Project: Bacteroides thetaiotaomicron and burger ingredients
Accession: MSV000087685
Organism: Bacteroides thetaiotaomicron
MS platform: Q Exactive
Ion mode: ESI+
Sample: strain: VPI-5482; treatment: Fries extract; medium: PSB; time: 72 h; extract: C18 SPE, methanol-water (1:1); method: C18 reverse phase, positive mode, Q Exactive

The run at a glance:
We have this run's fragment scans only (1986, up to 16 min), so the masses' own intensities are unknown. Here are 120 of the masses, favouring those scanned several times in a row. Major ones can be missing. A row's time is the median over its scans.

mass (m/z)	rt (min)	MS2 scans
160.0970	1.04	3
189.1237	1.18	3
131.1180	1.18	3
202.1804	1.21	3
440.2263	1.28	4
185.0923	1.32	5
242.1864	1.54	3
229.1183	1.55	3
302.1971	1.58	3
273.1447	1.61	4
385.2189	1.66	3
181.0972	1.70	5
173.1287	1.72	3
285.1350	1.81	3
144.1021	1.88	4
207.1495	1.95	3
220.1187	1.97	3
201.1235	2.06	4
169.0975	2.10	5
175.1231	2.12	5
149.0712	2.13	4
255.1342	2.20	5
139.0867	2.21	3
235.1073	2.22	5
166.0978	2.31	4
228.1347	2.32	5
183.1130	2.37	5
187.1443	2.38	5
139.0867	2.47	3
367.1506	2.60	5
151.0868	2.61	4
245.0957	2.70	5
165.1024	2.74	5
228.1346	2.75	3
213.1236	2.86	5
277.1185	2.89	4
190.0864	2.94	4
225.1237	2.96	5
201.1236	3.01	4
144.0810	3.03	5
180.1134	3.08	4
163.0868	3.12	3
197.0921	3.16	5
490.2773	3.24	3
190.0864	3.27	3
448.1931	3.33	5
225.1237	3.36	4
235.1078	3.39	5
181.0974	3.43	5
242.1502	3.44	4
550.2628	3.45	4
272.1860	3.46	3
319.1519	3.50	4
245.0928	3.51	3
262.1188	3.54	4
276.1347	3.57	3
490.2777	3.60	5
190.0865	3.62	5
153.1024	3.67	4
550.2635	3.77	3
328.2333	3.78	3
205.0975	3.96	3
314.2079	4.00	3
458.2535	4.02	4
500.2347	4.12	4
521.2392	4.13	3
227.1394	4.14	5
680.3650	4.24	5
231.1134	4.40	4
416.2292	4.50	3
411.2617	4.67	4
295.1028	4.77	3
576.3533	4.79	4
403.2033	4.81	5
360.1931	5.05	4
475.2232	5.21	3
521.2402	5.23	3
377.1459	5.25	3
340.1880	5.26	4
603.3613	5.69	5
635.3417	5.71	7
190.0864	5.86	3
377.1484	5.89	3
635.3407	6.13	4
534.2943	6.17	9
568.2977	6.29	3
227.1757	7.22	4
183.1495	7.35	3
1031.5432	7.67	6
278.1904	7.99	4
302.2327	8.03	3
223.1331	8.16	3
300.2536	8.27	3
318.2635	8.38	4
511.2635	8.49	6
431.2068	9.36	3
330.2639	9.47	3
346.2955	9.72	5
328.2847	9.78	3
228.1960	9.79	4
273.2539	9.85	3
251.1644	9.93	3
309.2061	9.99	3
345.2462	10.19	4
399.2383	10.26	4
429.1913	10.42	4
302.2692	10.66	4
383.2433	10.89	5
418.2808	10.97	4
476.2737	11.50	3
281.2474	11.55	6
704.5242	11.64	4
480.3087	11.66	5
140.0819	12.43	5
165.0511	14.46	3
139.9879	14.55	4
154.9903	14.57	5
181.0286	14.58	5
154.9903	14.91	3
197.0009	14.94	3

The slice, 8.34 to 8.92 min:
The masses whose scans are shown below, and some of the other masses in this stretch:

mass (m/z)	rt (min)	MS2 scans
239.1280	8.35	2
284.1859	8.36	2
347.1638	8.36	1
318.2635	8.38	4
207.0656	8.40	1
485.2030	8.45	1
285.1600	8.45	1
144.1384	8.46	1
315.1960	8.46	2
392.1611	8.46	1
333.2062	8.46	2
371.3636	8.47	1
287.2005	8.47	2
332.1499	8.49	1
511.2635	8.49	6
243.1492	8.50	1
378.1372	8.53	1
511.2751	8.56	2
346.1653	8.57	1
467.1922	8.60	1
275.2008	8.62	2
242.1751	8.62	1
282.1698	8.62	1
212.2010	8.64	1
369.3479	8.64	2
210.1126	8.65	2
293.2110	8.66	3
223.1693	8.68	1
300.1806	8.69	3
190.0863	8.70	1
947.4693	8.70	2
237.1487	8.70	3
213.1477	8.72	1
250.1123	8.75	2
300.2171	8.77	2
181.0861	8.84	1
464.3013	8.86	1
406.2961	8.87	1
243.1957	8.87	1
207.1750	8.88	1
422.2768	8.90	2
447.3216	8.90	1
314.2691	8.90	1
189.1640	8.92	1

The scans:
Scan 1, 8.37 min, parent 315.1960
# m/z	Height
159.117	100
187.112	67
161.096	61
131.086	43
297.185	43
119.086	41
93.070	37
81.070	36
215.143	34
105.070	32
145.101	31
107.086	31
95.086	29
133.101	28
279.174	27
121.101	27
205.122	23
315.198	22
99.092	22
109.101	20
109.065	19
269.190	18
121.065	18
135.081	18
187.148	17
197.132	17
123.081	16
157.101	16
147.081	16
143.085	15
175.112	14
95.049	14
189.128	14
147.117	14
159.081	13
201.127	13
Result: Composition C20H27O3+; not identified further.
Peak assignments: 315.198 precursor; 297.185 C20H25O2+ (H2O lost); 279.174 C20H23O+ (2 H2O lost); 269.190 C19H25O+ (CH2O2 lost); 215.143 C15H19O+ (C5H8O2 lost); 205.122 C13H17O2+ (C7H10O lost); 201.127 C14H17O+ (C6H10O2 lost); 197.132 C15H17+ (C5H10O3 lost); 189.128 C13H17O+ (C7H10O2 lost); 187.148 C14H19+ (C6H8O3 lost); 187.112 C13H15O+ (C7H12O2 lost); 175.112 C12H15O+ (C8H12O2 lost); 161.096 C11H13O+ (C9H14O2 lost); 159.117 C12H15+ (C8H12O3 lost); 159.081 C11H11O+ (C9H16O2 lost); 157.101 C12H13+ (C8H14O3 lost); 147.117 C11H15+ (C9H12O3 lost); 147.081 C10H11O+ (C10H16O2 lost); 145.101 C11H13+ (C9H14O3 lost); 143.085 C11H11+ (C9H16O3 lost); 135.081 C9H11O+ (C11H16O2 lost); 133.101 C10H13+ (C10H14O3 lost); 131.086 C10H11+ (C10H16O3 lost); 123.081 C8H11O+ (C12H16O2 lost); 121.101 C9H13+ (C11H14O3 lost); 121.065 C8H9O+ (C12H18O2 lost); 119.086 C9H11+ (C11H16O3 lost); 109.101 C8H13+; 109.065 C7H9O+; 107.086 C8H11+; 105.070 C8H9+; 95.086 C7H11+; 95.049 C6H7O+; 93.070 C7H9+; 81.070 C6H9+

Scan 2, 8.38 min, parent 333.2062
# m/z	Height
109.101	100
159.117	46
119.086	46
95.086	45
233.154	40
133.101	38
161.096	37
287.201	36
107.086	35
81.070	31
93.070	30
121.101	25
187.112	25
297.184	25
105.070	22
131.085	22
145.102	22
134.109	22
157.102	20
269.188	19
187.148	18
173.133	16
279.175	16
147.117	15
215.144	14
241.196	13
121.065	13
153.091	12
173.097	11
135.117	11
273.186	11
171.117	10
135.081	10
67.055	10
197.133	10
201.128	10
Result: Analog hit: 7-hydroxy-10-(hydroxymethyl)-4,8,11,15-tetramethylbicyclo[11.2.0]pentadeca-4,8,14-trien-6-one | CC1=CC(=O)C(O)C(C)=CC(CO)C(C)CC2C=C(C)C2CC1 | [M+H-H2O]+ | delta +31.9898 | +O2. That gives C20H29O4+. Treat the relationship as a lead only.
Peak assignments: 297.184 C20H25O2+ (2 H2O lost); 287.201 C19H27O2+ (CH2O2 lost); 233.154 C15H21O2+ (C5H8O2 lost); 187.148 C14H19+ (C6H10O4 lost); 187.112 C13H15O+ (C7H14O3 lost); 173.133 C13H17+ (C7H12O4 lost); 171.117 C13H15+ (C7H14O4 lost); 161.096 C11H13O+ (C9H16O3 lost); 159.117 C12H15+ (C8H14O4 lost); 157.102 C12H13+ (C8H16O4 lost); 153.091 C9H13O2+ (C11H16O2 lost); 147.117 C11H15+ (C9H14O4 lost); 145.102 C11H13+ (C9H16O4 lost); 135.117 C10H15+ (C10H14O4 lost); 135.081 C9H11O+ (C11H18O3 lost); 133.101 C10H13+; 131.085 C10H11+; 121.101 C9H13+; 119.086 C9H11+; 109.101 C8H13+; 107.086 C8H11+; 105.070 C8H9+; 95.086 C7H11+; 93.070 C7H9+; 81.070 C6H9+; 67.055 C5H7+

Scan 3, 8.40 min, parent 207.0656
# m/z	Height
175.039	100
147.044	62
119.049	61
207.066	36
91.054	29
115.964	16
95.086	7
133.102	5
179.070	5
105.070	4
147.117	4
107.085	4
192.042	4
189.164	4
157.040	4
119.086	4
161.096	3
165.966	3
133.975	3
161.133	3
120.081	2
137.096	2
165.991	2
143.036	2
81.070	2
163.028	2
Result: Composition C11H11O4+; not identified further. Likely class: Cinnamic acids and derivatives.
Peak assignments: 207.066 precursor; 179.070 C10H11O3+ (CO lost); 175.039 C10H7O3+ (CH4O lost); 147.044 C9H7O2+ (C2H4O2 lost); 119.049 C8H7O+ (C3H4O3 lost); 107.085 C8H11+ (C3O4 lost); 105.070 C8H9+ (C3H2O4 lost); 91.054 C7H7+ (C4H4O4 lost)

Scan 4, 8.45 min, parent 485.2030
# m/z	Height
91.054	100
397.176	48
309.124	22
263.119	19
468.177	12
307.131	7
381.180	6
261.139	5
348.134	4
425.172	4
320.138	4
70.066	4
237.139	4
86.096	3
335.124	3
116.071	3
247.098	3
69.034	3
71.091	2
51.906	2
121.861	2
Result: Composition C24H29N4O7+; not identified further.
Peak assignments: 468.177 C24H26N3O7+ (NH3 lost); 397.176 C22H25N2O5+ (C2H4N2O2 lost); 381.180 C22H25N2O4+ (C2H4N2O3 lost); 348.134 C20H18N3O3+ (C4H11NO4 lost); 309.124 C18H17N2O3+ (C6H12N2O4 lost); 263.119 C17H15N2O+; 261.139 C18H17N2+; 91.054 C7H7+

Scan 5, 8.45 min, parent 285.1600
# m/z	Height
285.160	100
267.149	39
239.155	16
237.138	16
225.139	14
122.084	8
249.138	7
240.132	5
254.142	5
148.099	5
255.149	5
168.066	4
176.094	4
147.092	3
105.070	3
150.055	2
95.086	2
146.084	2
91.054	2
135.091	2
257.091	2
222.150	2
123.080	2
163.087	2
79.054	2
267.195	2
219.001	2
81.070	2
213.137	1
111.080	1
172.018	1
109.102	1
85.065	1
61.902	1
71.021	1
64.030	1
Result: C17H21N2O2+; most likely C17H20N2O2 as [M+H]+. No structure assigned.
Peak assignments: 285.160 precursor; 267.149 C17H19N2O+ (H2O lost); 255.149 C16H19N2O+ (CH2O lost); 254.142 C16H18N2O+•; 249.138 C17H17N2+ (2 H2O lost); 239.155 C16H19N2+ (CH2O2 lost); 237.138 C16H17N2+ (CH4O2 lost); 225.139 C15H17N2+ (C2H4O2 lost); 163.087 C9H11N2O+ (C8H10O lost); 150.055 C8H8NO2+ (C9H13N lost); 148.099 C9H12N2+•; 147.092 C9H11N2+ (C8H10O2 lost); 135.091 C8H11N2+ (C9H10O2 lost); 123.080 C8H11O+ (C9H10N2O lost); 122.084 C7H10N2+•; 105.070 C8H9+ (C9H12N2O2 lost); 95.086 C7H11+ (C10H10N2O2 lost); 91.054 C7H7+ (C10H14N2O2 lost); 79.054 C6H7+

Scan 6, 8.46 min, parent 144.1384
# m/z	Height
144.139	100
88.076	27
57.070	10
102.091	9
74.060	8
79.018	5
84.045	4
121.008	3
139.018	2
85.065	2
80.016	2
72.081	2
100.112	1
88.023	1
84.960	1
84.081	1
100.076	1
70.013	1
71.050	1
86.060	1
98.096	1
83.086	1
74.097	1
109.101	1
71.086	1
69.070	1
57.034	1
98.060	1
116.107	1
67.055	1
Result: C8H18NO+; most likely C8H17NO as [M+H]+. No structure assigned. Likely class: Fatty Acyls.
Peak assignments: 144.139 precursor; 102.091 C5H12NO+ (C3H6 lost); 100.112 C6H14N+ (C2H4O lost); 100.076 C5H10NO+ (C3H8 lost); 88.076 C4H10NO+ (C4H8 lost); 85.065 C5H9O+ (C3H9N lost); 84.081 C5H10N+ (C3H8O lost); 74.060 C3H8NO+ (C5H10 lost); 72.081 C4H10N+ (C4H8O lost); 71.050 C4H7O+ (C4H11N lost); 57.070 C4H9+ (C4H9NO lost)
Candidates for C8H17NO [M+H]+, with the chance of each: Octanamide, CCCCCCCC(N)=O: 0.49; other: 0.51

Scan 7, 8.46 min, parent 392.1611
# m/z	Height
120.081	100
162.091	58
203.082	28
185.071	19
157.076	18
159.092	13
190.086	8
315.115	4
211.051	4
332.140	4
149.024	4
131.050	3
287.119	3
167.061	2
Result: Candidate ion formulas, none certain: C22H22N3O4+ 0.76. The first would be C22H21N3O4 as [M+H]+. Assuming C22H22N3O4+: assigned ions: 203.082 C11H11N2O2+, 190.086 C11H12NO2+, 185.071 C11H9N2O+, 162.091 C10H12NO+, 159.092 C10H11N2+, 157.076 C10H9N2+, 120.081 C8H10N+.

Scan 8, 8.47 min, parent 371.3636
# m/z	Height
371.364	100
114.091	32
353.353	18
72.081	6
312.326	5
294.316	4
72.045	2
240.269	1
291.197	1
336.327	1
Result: C22H47N2O2+; most likely C22H46N2O2 as [M+H]+. No structure assigned. Likely class: Carboxylic acids and derivatives.
Peak assignments: 371.364 precursor; 353.353 C22H45N2O+ (H2O lost); 312.326 C20H42NO+ (C2H5NO lost); 294.316 C20H40N+ (C2H7NO2 lost); 240.269 C16H34N+ (C6H13NO2 lost); 114.091 C6H12NO+; 72.081 C4H10N+; 72.045 C3H6NO+

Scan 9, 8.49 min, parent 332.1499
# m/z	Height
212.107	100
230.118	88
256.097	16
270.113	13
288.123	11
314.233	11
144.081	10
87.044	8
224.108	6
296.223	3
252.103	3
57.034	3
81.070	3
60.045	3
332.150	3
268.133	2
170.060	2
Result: C18H22NO5+; most likely C18H21NO5 as [M+H]+. No structure assigned.
Peak assignments: 332.150 precursor; 288.123 C16H18NO4+ (C2H4O lost); 270.113 C16H16NO3+ (C2H6O2 lost); 256.097 C15H14NO3+ (C3H8O2 lost); 230.118 C14H16NO2+ (C4H6O3 lost); 224.108 C15H14NO+ (C3H8O4 lost); 212.107 C14H14NO+ (C4H8O4 lost); 144.081 C10H10N+ (C8H12O5 lost); 87.044 C4H7O2+

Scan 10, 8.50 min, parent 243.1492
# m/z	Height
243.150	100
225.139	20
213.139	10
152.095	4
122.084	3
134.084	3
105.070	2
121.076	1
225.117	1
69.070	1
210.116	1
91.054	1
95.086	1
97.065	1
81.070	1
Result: C15H19N2O+; most likely C15H18N2O as [M+H]+. No structure assigned.
Peak assignments: 243.150 precursor; 225.139 C15H17N2+ (H2O lost); 213.139 C14H17N2+ (CH2O lost); 152.095 C8H12N2O+•; 134.084 C8H10N2+•; 122.084 C7H10N2+•; 121.076 C7H9N2+ (C8H10O lost); 105.070 C8H9+ (C7H10N2O lost); 69.070 C5H9+ (C10H10N2O lost)

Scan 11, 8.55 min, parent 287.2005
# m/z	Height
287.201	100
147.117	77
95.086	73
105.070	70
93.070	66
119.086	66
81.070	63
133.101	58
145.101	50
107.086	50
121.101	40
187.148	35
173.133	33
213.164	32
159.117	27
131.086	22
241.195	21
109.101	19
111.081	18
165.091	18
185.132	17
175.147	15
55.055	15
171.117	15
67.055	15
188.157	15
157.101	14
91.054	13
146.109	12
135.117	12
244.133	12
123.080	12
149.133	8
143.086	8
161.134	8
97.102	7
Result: Composition C19H27O2+; not identified further.
Peak assignments: 287.201 precursor; 241.195 C18H25+ (CH2O2 lost); 213.164 C16H21+ (C3H6O2 lost); 188.157 C14H20+•; 187.148 C14H19+ (C5H8O2 lost); 185.132 C14H17+ (C5H10O2 lost); 175.147 C13H19+ (C6H8O2 lost); 173.133 C13H17+ (C6H10O2 lost); 171.117 C13H15+ (C6H12O2 lost); 165.091 C10H13O2+ (C9H14 lost); 159.117 C12H15+ (C7H12O2 lost); 157.101 C12H13+ (C7H14O2 lost); 149.133 C11H17+ (C8H10O2 lost); 147.117 C11H15+ (C8H12O2 lost); 146.109 C11H14+•; 145.101 C11H13+ (C8H14O2 lost); 143.086 C11H11+ (C8H16O2 lost); 135.117 C10H15+ (C9H12O2 lost); 133.101 C10H13+ (C9H14O2 lost); 131.086 C10H11+ (C9H16O2 lost); 123.080 C8H11O+ (C11H16O lost); 121.101 C9H13+ (C10H14O2 lost); 119.086 C9H11+ (C10H16O2 lost); 111.081 C7H11O+ (C12H16O lost); 109.101 C8H13+ (C11H14O2 lost); 107.086 C8H11+ (C11H16O2 lost); 105.070 C8H9+ (C11H18O2 lost); 97.102 C7H13+ (C12H14O2 lost); 95.086 C7H11+ (C12H16O2 lost); 93.070 C7H9+ (C12H18O2 lost); 91.054 C7H7+ (C12H20O2 lost); 81.070 C6H9+; 67.055 C5H7+; 55.055 C4H7+

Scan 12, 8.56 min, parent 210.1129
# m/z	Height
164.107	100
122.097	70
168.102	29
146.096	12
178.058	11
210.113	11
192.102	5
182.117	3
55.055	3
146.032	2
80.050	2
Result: C11H16NO3+; most likely C11H15NO3 as [M+H]+. No structure assigned.
Peak assignments: 210.113 precursor; 192.102 C11H14NO2+ (H2O lost); 168.102 C9H14NO2+ (C2H2O lost); 164.107 C10H14NO+ (CH2O2 lost); 146.096 C10H12N+ (CH2O2 + H2O lost); 122.097 C8H12N+ (C3H4O3 lost)
Candidates for C11H15NO3 [M+H]+, with the chance of each: CC(=O)c1cccn1C(C(=O)O)C(C)C (in silico): 0.13; 3-methyl-2-(2-oxo-3H-azepin-1-yl)butanoic acid, CC(C)C(C(=O)O)N1C=CC=CCC1=O: 0.06; other: 0.81

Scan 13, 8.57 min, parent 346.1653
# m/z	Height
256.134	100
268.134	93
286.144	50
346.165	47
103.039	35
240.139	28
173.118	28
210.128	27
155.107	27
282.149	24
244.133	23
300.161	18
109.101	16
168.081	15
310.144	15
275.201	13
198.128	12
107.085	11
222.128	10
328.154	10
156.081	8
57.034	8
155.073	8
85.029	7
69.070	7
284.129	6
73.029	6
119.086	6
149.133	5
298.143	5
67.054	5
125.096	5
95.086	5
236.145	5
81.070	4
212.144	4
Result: C19H24NO5+; most likely C19H23NO5 as [M+H]+. No structure assigned.
Peak assignments: 346.165 precursor; 328.154 C19H22NO4+ (H2O lost); 310.144 C19H20NO3+ (2 H2O lost); 300.161 C18H22NO3+ (CH2O2 lost); 298.143 C18H20NO3+ (CH4O2 lost); 286.144 C17H20NO3+ (C2H4O2 lost); 284.129 C17H18NO3+ (C2H6O2 lost); 282.149 C18H20NO2+ (CH2O2 + H2O lost); 268.134 C17H18NO2+ (C2H6O3 lost); 256.134 C16H18NO2+ (C3H6O3 lost); 244.133 C15H18NO2+ (C4H6O3 lost); 240.139 C16H18NO+ (C3H6O4 lost); 236.145 C17H18N+ (C2H6O5 lost); 222.128 C16H16N+ (C3H8O5 lost); 212.144 C15H18N+ (C4H6O5 lost); 210.128 C15H16N+ (C4H8O5 lost); 198.128 C14H16N+ (C5H8O5 lost); 173.118 C9H17O3+ (C10H7NO2 lost); 168.081 C12H10N+ (C7H14O5 lost); 156.081 C11H10N+ (C8H14O5 lost); 155.107 C9H15O2+ (C10H9NO3 lost); 149.133 C11H17+ (C8H7NO5 lost); 125.096 C8H13O+; 119.086 C9H11+; 109.101 C8H13+; 107.085 C8H11+; 103.039 C4H7O3+; 95.086 C7H11+; 85.029 C4H5O2+; 81.070 C6H9+; 73.029 C3H5O2+; 69.070 C5H9+; 67.054 C5H7+; 57.034 C3H5O+

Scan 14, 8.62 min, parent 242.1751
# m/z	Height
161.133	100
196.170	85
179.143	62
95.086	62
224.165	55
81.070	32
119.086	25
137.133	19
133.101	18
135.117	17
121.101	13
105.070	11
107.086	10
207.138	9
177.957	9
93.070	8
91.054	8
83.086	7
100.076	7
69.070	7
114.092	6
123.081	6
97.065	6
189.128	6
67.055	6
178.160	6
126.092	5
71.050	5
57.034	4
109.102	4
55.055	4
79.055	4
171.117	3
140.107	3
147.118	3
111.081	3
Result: C13H24NO3+; most likely C13H23NO3 as [M+H]+. No structure assigned.
Peak assignments: 224.165 C13H22NO2+ (H2O lost); 207.138 C13H19O2+ (H2O + NH3 lost); 196.170 C12H22NO+ (CH2O2 lost); 189.128 C13H17O+ (2 H2O + NH3 lost); 179.143 C12H19O+ (CH5NO2 lost); 178.160 C12H20N+ (CH2O2 + H2O lost); 161.133 C12H17+; 137.133 C10H17+ (C3H7NO3 lost); 135.117 C10H15+ (C3H9NO3 lost); 133.101 C10H13+; 126.092 C7H12NO+ (C6H12O2 lost); 123.081 C8H11O+ (C5H13NO2 lost); 121.101 C9H13+ (C4H11NO3 lost); 119.086 C9H11+; 114.092 C6H12NO+ (C7H12O2 lost); 107.086 C8H11+ (C5H13NO3 lost); 105.070 C8H9+; 100.076 C5H10NO+ (C8H14O2 lost); 97.065 C6H9O+ (C7H15NO2 lost); 95.086 C7H11+ (C6H13NO3 lost); 93.070 C7H9+ (C6H15NO3 lost); 91.054 C7H7+; 83.086 C6H11+ (C7H13NO3 lost); 81.070 C6H9+ (C7H15NO3 lost); 71.050 C4H7O+ (C9H17NO2 lost); 69.070 C5H9+ (C8H15NO3 lost); 67.055 C5H7+ (C8H17NO3 lost)

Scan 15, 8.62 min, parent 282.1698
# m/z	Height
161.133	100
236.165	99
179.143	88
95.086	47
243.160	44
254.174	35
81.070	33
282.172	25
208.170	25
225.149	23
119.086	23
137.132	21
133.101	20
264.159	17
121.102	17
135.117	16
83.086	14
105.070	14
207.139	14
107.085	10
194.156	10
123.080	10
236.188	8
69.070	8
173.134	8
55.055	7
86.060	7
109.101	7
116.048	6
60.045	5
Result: Composition C15H24NO4+; not identified further. Likely class: Carboxylic acids and derivatives.
Peak assignments: 282.172 precursor; 264.159 C15H22NO3+ (H2O lost); 254.174 C14H24NO3+ (CO lost); 243.160 C13H23O4+ (C2HN lost); 236.165 C14H22NO2+ (CH2O2 lost); 225.149 C13H21O3+ (C2H3NO lost); 208.170 C13H22NO+ (C2H2O3 lost); 207.139 C13H19O2+ (C2H5NO2 lost); 179.143 C12H19O+ (C3H5NO3 lost); 173.134 C13H17+ (C2H7NO4 lost); 161.133 C12H17+ (C3H7NO4 lost); 137.132 C10H17+ (C5H7NO4 lost); 135.117 C10H15+ (C5H9NO4 lost); 133.101 C10H13+ (C5H11NO4 lost); 123.080 C8H11O+ (C7H13NO3 lost); 121.102 C9H13+ (C6H11NO4 lost); 119.086 C9H11+ (C6H13NO4 lost); 109.101 C8H13+ (C7H11NO4 lost); 107.085 C8H11+ (C7H13NO4 lost); 105.070 C8H9+ (C7H15NO4 lost); 95.086 C7H11+ (C8H13NO4 lost); 86.060 C4H8NO+ (C11H16O3 lost); 83.086 C6H11+ (C9H13NO4 lost); 81.070 C6H9+; 69.070 C5H9+; 60.045 C2H6NO+; 55.055 C4H7+

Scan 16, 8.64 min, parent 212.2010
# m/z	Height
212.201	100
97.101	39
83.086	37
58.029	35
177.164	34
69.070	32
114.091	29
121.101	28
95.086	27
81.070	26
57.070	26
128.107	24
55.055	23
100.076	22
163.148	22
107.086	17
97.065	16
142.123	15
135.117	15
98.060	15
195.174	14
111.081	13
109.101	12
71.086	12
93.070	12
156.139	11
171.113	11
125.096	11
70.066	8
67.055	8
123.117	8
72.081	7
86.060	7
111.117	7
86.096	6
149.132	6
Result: Composition C13H26NO+; not identified further.
Peak assignments: 212.201 precursor; 195.174 C13H23O+ (NH3 lost); 177.164 C13H21+ (H2O + NH3 lost); 163.148 C12H19+; 156.139 C9H18NO+ (C4H8 lost); 149.132 C11H17+; 142.123 C8H16NO+ (C5H10 lost); 135.117 C10H15+; 128.107 C7H14NO+ (C6H12 lost); 125.096 C8H13O+ (C5H13N lost); 123.117 C9H15+ (C4H11NO lost); 114.091 C6H12NO+ (C7H14 lost); 111.117 C8H15+ (C5H11NO lost); 111.081 C7H11O+ (C6H15N lost); 109.101 C8H13+ (C5H13NO lost); 107.086 C8H11+; 100.076 C5H10NO+ (C8H16 lost); 98.060 C5H8NO+ (C8H18 lost); 97.101 C7H13+ (C6H13NO lost); 97.065 C6H9O+ (C7H17N lost); 95.086 C7H11+ (C6H15NO lost); 93.070 C7H9+; 86.096 C5H12N+ (C8H14O lost); 86.060 C4H8NO+ (C9H18 lost); 83.086 C6H11+ (C7H15NO lost); 81.070 C6H9+ (C7H17NO lost); 72.081 C4H10N+ (C9H16O lost); 71.086 C5H11+ (C8H15NO lost); 70.066 C4H8N+ (C9H18O lost); 69.070 C5H9+ (C8H17NO lost); 67.055 C5H7+ (C8H19NO lost); 58.029 C2H4NO+ (C11H22 lost); 57.070 C4H9+ (C9H17NO lost); 55.055 C4H7+ (C9H19NO lost)

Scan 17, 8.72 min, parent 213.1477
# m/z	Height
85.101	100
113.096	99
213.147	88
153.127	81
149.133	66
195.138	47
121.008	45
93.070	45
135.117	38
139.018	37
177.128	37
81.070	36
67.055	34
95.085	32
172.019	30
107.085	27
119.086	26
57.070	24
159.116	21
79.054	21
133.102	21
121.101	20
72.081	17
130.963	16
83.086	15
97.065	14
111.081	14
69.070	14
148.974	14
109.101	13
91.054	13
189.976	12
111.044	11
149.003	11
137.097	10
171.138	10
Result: Mass differences fit H2O to 195.138, 2 H2O to 177.128, C2H4O2 to 153.127, CH2O2 + H2O to 149.133. By mass alone: 149.133 C11H17+, 137.097 C9H13O+, 135.117 C10H15+, 121.101 C9H13+, 113.096 C7H13O+, 111.081 C7H11O+, 111.044 C6H7O2+, 109.101 C8H13+, 107.085 C8H11+, 97.065 C6H9O+, 95.085 C7H11+, 93.070 C7H9+, 85.101 C6H13+, 83.086 C6H11+, 81.070 C6H9+, 79.054 C6H7+, 69.070 C5H9+, 67.055 C5H7+, 57.070 C4H9+.

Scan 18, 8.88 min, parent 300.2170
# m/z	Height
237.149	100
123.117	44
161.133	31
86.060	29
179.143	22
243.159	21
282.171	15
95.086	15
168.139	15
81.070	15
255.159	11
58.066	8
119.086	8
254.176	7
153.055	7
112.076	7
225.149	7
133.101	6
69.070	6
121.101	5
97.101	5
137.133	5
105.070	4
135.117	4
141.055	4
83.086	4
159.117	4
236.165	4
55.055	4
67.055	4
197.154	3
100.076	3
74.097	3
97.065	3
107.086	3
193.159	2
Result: Composition C16H30NO4+; not identified further.
Peak assignments: 255.159 C14H23O4+ (C2H7N lost); 254.176 C14H24NO3+ (C2H6O lost); 243.159 C13H23O4+ (C3H7N lost); 237.149 C14H21O3+; 236.165 C14H22NO2+; 225.149 C13H21O3+ (C3H9NO lost); 179.143 C12H19O+ (C4H11NO3 lost); 168.139 C10H18NO+ (C6H12O3 lost); 161.133 C12H17+; 159.117 C12H15+; 153.055 C8H9O3+; 141.055 C7H9O3+ (C9H21NO lost); 137.133 C10H17+ (C6H13NO4 lost); 135.117 C10H15+ (C6H15NO4 lost); 133.101 C10H13+; 123.117 C9H15+ (C7H15NO4 lost); 121.101 C9H13+ (C7H17NO4 lost); 119.086 C9H11+; 112.076 C6H10NO+ (C10H20O3 lost); 105.070 C8H9+; 97.101 C7H13+; 95.086 C7H11+; 86.060 C4H8NO+; 83.086 C6H11+; 81.070 C6H9+; 69.070 C5H9+; 58.066 C3H8N+; 55.055 C4H7+

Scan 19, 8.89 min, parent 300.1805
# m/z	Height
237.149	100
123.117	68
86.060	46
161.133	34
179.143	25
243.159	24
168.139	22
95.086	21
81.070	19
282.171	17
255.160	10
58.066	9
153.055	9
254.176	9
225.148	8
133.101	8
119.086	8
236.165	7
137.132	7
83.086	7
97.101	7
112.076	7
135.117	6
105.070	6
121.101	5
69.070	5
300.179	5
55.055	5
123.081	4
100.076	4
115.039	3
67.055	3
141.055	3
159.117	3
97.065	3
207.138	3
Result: Composition C15H26NO5+; not identified further. A better scan would help confirm this.
Peak assignments: 300.179 precursor; 282.171 C15H24NO4+ (H2O lost); 255.160 C14H23O4+ (CH3NO lost); 254.176 C14H24NO3+ (CH2O2 lost); 243.159 C13H23O4+ (C2H3NO lost); 237.149 C14H21O3+ (CH5NO2 lost); 236.165 C14H22NO2+ (CH2O2 + H2O lost); 225.148 C13H21O3+ (C2H5NO2 lost); 179.143 C12H19O+ (C3H7NO4 lost); 168.139 C10H18NO+ (C5H8O4 lost); 161.133 C12H17+ (C3H9NO5 lost); 153.055 C8H9O3+ (C7H17NO2 lost); 137.132 C10H17+ (C5H9NO5 lost); 135.117 C10H15+ (C5H11NO5 lost); 133.101 C10H13+ (C5H13NO5 lost); 123.117 C9H15+ (C6H11NO5 lost); 121.101 C9H13+ (C6H13NO5 lost); 119.086 C9H11+ (C6H15NO5 lost); 112.076 C6H10NO+ (C9H16O4 lost); 105.070 C8H9+ (C7H17NO5 lost); 97.101 C7H13+; 95.086 C7H11+; 86.060 C4H8NO+; 83.086 C6H11+; 81.070 C6H9+; 69.070 C5H9+; 58.066 C3H8N+; 55.055 C4H7+

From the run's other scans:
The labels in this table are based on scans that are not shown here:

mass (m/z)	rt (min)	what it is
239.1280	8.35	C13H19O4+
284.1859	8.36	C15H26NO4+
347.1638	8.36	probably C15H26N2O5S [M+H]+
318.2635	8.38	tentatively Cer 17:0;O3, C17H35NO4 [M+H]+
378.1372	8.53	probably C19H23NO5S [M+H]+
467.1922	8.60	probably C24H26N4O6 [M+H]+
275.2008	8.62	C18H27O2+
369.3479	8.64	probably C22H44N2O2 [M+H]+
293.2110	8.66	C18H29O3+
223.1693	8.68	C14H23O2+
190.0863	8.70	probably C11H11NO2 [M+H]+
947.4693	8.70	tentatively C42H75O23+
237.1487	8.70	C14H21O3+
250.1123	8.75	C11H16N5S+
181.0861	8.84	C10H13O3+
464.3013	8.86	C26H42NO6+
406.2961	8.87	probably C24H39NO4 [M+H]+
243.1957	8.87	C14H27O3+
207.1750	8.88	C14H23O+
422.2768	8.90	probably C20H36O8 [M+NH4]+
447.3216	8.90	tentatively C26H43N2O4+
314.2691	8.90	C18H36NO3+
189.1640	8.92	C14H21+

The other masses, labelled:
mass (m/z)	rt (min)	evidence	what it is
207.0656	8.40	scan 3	C11H11O4+
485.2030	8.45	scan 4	C24H29N4O7+
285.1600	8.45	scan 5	probably C17H20N2O2 [M+H]+
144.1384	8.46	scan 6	probably C8H17NO [M+H]+
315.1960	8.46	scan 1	C20H27O3+
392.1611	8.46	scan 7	not assigned
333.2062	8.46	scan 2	C20H29O4+
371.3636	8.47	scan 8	probably C22H46N2O2 [M+H]+
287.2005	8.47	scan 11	C19H27O2+
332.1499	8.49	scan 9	probably C18H21NO5 [M+H]+
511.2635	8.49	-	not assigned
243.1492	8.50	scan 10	probably C15H18N2O [M+H]+
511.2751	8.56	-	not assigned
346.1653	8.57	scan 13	probably C19H23NO5 [M+H]+
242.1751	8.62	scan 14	probably C13H23NO3 [M+H]+
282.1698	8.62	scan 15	C15H24NO4+
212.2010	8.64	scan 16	C13H26NO+
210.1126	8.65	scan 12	probably C11H15NO3 [M+H]+
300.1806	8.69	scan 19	probably C15H26NO5+
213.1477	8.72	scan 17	not assigned
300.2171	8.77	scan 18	C16H30NO4+